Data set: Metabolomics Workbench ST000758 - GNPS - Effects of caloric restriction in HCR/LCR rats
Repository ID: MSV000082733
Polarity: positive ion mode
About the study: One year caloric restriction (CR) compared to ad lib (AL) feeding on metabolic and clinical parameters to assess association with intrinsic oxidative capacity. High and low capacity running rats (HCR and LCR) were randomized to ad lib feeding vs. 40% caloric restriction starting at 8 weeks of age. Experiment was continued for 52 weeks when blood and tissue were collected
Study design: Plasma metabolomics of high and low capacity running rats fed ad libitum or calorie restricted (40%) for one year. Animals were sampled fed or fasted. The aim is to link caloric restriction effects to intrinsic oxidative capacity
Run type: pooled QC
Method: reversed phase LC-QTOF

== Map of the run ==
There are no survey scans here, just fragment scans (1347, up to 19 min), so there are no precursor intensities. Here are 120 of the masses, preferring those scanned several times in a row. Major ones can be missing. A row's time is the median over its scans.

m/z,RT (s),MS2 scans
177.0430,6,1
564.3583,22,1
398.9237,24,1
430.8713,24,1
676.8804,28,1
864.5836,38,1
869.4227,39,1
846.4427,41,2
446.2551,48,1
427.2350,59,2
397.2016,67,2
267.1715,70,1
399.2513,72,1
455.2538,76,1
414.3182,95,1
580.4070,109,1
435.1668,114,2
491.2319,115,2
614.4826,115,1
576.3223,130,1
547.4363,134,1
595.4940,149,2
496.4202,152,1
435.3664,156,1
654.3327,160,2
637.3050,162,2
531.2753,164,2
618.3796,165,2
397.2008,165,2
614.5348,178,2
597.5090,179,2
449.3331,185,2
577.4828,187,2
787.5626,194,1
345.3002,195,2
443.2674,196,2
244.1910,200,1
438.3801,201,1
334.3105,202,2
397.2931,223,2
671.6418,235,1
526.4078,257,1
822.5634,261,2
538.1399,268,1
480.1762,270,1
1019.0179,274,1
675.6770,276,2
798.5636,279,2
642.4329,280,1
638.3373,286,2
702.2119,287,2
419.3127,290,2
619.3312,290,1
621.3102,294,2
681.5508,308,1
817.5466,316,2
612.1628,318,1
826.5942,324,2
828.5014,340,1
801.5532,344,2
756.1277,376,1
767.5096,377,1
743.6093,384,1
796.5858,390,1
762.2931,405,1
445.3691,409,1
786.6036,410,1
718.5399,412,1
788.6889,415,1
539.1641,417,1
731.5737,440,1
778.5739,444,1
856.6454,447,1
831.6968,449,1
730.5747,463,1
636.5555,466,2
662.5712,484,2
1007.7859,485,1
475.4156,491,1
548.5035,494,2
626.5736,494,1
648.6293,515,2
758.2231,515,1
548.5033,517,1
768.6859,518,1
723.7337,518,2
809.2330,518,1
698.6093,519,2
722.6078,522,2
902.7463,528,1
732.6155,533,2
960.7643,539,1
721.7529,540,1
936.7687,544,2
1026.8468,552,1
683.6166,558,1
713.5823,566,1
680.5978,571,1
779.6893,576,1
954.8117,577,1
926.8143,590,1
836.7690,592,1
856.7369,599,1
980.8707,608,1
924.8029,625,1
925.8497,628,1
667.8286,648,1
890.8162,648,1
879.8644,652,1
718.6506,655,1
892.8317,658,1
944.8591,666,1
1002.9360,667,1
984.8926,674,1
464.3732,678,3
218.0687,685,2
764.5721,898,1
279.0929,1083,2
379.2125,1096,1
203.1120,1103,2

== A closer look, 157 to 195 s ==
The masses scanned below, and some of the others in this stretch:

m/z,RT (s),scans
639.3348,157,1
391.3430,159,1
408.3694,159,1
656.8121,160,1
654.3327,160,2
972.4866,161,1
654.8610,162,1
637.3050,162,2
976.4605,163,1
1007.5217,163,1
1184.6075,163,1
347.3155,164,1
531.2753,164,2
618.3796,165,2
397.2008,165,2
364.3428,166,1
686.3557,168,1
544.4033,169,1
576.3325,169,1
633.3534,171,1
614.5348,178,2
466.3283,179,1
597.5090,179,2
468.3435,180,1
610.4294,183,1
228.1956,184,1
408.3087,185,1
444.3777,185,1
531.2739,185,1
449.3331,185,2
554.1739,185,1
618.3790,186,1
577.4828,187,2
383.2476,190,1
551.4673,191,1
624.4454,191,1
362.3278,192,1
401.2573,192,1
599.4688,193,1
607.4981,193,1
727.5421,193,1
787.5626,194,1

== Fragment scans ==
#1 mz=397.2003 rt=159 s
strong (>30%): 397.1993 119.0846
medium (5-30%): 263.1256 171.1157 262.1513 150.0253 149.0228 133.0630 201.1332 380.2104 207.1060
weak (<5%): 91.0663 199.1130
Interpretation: Tentative composition C24H29O5+. This scan alone may not settle the call.

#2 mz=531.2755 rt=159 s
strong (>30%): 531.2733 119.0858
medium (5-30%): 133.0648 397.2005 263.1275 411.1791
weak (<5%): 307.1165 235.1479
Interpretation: Tentative composition C33H39O6+. Another ion of the same compound would help confirm this. (p = 0.72).
Assigned peaks:
  531.2733: C33H39O6+ (precursor)
  411.1791: C24H27O6+ (loss of C9H12)
  397.2005: C24H29O5+ (loss of C9H10O)
  307.1165: C16H19O6+
  263.1275: C15H19O4+
  235.1479: C18H19+
  133.0648: C9H9O+
  119.0858: C9H11+

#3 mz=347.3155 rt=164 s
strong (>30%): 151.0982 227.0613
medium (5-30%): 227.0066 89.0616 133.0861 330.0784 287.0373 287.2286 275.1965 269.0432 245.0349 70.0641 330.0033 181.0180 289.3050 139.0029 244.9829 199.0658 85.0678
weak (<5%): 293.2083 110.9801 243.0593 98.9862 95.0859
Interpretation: Tentative composition C20H43O4+.

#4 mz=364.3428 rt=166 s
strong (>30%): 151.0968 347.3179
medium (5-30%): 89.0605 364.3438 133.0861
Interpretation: Tentatively 2-[2-(2-tetradecoxyethoxy)ethoxy]ethanol, CCCCCCCCCCCCCCOCCOCCOCCO or a related isomer (C20H42O4, [M+NH4]+). (p = 0.59).
Assigned peaks:
  364.3438: C20H46NO4+ (precursor)
  347.3179: C20H43O4+ (loss of NH3)
  151.0968: C6H15O4+

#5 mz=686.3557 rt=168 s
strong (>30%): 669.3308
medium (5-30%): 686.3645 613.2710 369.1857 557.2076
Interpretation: Mass differences fit NH3 to 669.3308. Tentative formulas, best first: C41H47F3N3O3+, score 0.10. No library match.

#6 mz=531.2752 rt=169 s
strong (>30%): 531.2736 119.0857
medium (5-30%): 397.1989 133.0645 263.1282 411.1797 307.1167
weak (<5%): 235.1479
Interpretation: Tentative composition C33H39O6+. Another ion of the same compound would help confirm this. (p = 0.72).
Assigned peaks:
  531.2736: C33H39O6+ (precursor)
  411.1797: C24H27O6+ (loss of C9H12)
  307.1167: C16H19O6+
  263.1282: C15H19O4+
  235.1479: C18H19+
  133.0645: C9H9O+
  119.0857: C9H11+

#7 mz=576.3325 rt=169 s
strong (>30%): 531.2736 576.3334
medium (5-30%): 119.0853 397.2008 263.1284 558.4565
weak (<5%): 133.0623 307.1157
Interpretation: Mass differences fit C2H7N to 531.2736. Fragments with one fitting formula: 119.0853 C9H11+. Formula: undetermined. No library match.

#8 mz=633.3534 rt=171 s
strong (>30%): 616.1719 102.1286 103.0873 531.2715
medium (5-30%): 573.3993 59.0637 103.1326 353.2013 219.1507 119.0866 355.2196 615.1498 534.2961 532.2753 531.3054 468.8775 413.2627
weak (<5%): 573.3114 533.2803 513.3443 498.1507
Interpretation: Fragments with one fitting formula: 119.0866 C9H11+, 103.0873 C4H11N2O+, 102.1286 C6H16N+. Formula: undetermined. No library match.

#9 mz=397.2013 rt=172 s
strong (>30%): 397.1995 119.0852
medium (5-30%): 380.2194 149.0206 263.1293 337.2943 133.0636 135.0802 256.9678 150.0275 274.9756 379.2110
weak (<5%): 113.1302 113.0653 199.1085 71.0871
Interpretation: Ion C24H29O5+, likely [M+H]+ of C24H28O5; structure open. This scan alone may not settle the call. (p = 0.72).
Assigned peaks:
  397.1995: C24H29O5+ (precursor)
  263.1293: C15H19O4+ (loss of C9H10O)
  135.0802: C9H11O+
  119.0852: C9H11+

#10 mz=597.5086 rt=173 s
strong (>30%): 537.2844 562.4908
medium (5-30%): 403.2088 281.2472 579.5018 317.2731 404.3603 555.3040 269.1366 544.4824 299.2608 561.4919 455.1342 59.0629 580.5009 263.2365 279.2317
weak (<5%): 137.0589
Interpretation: Ion formula C36H69O6+; adduct and structure open. Another ion of the same compound would help confirm this.

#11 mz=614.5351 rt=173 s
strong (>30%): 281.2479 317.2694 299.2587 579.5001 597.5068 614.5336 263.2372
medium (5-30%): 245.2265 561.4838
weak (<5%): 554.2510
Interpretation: Ion formula C36H72NO6+; adduct and structure open. (p = 0.95).
Assigned peaks:
  614.5336: C36H72NO6+ (precursor)
  597.5068: C36H69O6+ (loss of NH3)
  579.5001: C36H67O5+ (loss of H2O + NH3)
  317.2694: C18H37O4+
  299.2587: C18H35O3+
  281.2479: C18H33O2+
  263.2372: C18H31O+
  245.2265: C18H29+

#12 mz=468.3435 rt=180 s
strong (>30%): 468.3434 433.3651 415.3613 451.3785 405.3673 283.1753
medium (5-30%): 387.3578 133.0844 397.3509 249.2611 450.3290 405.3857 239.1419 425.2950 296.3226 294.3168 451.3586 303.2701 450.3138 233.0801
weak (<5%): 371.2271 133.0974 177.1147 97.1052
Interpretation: Tentative composition C23H51NO6P+. This scan alone may not settle the call. Much of the strong signal is not assigned to this ion.

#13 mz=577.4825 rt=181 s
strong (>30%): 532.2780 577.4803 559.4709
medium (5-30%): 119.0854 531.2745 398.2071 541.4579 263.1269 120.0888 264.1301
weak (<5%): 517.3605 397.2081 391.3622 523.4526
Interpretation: Tentative composition C36H65O5+. Another ion of the same compound would help confirm this.

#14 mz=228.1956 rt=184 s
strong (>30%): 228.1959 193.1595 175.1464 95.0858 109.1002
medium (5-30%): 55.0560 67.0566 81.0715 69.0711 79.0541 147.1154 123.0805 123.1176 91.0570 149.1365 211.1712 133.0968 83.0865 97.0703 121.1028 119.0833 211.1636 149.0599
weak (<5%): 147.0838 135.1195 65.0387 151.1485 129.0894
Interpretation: Ion formula C13H26NO2+; adduct and structure open. This scan alone may not settle the call.

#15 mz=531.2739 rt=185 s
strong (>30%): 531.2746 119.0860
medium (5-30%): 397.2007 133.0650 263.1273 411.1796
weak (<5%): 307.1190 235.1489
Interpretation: Tentative composition C33H39O6+. Another ion of the same compound would help confirm this. (p = 0.72).
Assigned peaks:
  531.2746: C33H39O6+ (precursor)
  411.1796: C24H27O6+ (loss of C9H12)
  397.2007: C24H29O5+ (loss of C9H10O)
  307.1190: C16H19O6+
  263.1273: C15H19O4+
  235.1489: C18H19+
  133.0650: C9H9O+
  119.0860: C9H11+

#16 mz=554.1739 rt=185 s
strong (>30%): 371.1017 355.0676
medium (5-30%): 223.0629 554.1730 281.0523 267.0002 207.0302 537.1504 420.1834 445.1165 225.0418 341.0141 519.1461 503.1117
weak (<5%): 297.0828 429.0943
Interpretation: Formula: undetermined. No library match.

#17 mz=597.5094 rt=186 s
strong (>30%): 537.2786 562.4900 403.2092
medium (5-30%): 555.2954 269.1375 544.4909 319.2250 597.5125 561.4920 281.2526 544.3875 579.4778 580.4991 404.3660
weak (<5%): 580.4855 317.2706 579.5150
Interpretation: Tentative composition C36H69O6+. Another ion of the same compound would help confirm this.

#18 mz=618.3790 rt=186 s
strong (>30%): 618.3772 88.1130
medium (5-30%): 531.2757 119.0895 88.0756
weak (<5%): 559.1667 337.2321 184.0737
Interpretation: Fragments with one fitting formula: 88.1130 C5H14N+, 88.0756 C4H10NO+. Formula: undetermined. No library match.

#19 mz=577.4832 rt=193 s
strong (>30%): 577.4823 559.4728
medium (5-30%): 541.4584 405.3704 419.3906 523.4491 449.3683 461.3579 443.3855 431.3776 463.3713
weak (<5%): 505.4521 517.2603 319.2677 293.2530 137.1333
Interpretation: Tentative composition C36H65O5+. This scan alone may not settle the call. (p = 0.75).
Assigned peaks:
  577.4823: C36H65O5+ (precursor)
  559.4728: C36H63O4+ (loss of H2O)
  523.4491: C36H59O2+ (loss of 3 H2O)
  419.3906: C28H51O2+ (loss of C8H14O3)
  137.1333: C10H17+

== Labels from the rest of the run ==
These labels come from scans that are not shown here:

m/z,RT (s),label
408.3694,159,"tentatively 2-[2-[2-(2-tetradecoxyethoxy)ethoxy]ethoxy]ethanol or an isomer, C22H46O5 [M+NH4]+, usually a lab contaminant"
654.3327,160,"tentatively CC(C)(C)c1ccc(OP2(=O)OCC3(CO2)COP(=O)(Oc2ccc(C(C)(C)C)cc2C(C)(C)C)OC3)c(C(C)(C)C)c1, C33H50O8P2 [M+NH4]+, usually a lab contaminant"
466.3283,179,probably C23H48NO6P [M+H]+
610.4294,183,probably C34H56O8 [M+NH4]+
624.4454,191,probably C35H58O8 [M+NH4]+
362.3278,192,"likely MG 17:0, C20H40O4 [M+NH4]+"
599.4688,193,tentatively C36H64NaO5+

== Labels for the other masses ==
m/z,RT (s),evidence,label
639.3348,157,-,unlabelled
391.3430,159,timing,"probably [M+H]+ of the molecule that gives 408.3694 (C22H46O5), usually a lab contaminant"
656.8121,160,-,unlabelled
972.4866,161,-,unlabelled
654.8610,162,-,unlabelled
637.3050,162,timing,"probably [M+H]+ of the molecule that gives 654.3327 (C33H50O8P2), usually a lab contaminant"
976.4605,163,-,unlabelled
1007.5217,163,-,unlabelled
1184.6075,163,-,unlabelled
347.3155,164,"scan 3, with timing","probably [M+H]+ of the molecule that gives 364.3428 (tentatively 2-[2-(2-tetradecoxyethoxy)ethoxy]ethanol or an isomer), usually a lab contaminant"
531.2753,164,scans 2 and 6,tentatively C33H39O6+
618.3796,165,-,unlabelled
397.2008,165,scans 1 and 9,probably C24H28O5 [M+H]+
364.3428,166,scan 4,"tentatively 2-[2-(2-tetradecoxyethoxy)ethoxy]ethanol or an isomer, C20H42O4 [M+NH4]+, usually a lab contaminant"
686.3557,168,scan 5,unlabelled
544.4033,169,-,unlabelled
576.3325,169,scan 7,unlabelled
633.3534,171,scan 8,unlabelled
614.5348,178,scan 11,C36H72NO6+
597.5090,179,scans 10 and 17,probably C36H69O6+
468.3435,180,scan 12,tentatively C23H51NO6P+ (the spectrum may be mixed)
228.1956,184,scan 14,probably C13H26NO2+
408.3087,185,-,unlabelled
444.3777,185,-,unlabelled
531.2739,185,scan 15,tentatively C33H39O6+
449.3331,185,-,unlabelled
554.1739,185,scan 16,unlabelled
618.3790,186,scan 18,unlabelled
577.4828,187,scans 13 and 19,tentatively C36H65O5+
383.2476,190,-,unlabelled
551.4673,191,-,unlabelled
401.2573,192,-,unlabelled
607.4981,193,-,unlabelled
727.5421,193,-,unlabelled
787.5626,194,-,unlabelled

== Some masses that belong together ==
- At 159 s, 2 masses probably come from one molecule, tentatively 2-[2-[2-(2-tetradecoxyethoxy)ethoxy]ethoxy]ethanol or an isomer (C22H46O5), usually a lab contaminant: 408.3694 [M+NH4]+ and 391.3430 [M+H]+.
- At 160 s, 2 masses probably come from one molecule, tentatively CC(C)(C)c1ccc(OP2(=O)OCC3(CO2)COP(=O)(Oc2ccc(C(C)(C)C)cc2C(C)(C)C)OC3)c(C(C)(C)C)c1 (C33H50O8P2), usually a lab contaminant: 654.3327 [M+NH4]+ and 637.3050 [M+H]+.
- At 166 s, 2 masses probably come from one molecule, tentatively 2-[2-(2-tetradecoxyethoxy)ethoxy]ethanol or an isomer (C20H42O4), usually a lab contaminant: 364.3428 [M+NH4]+ and 347.3155 [M+H]+.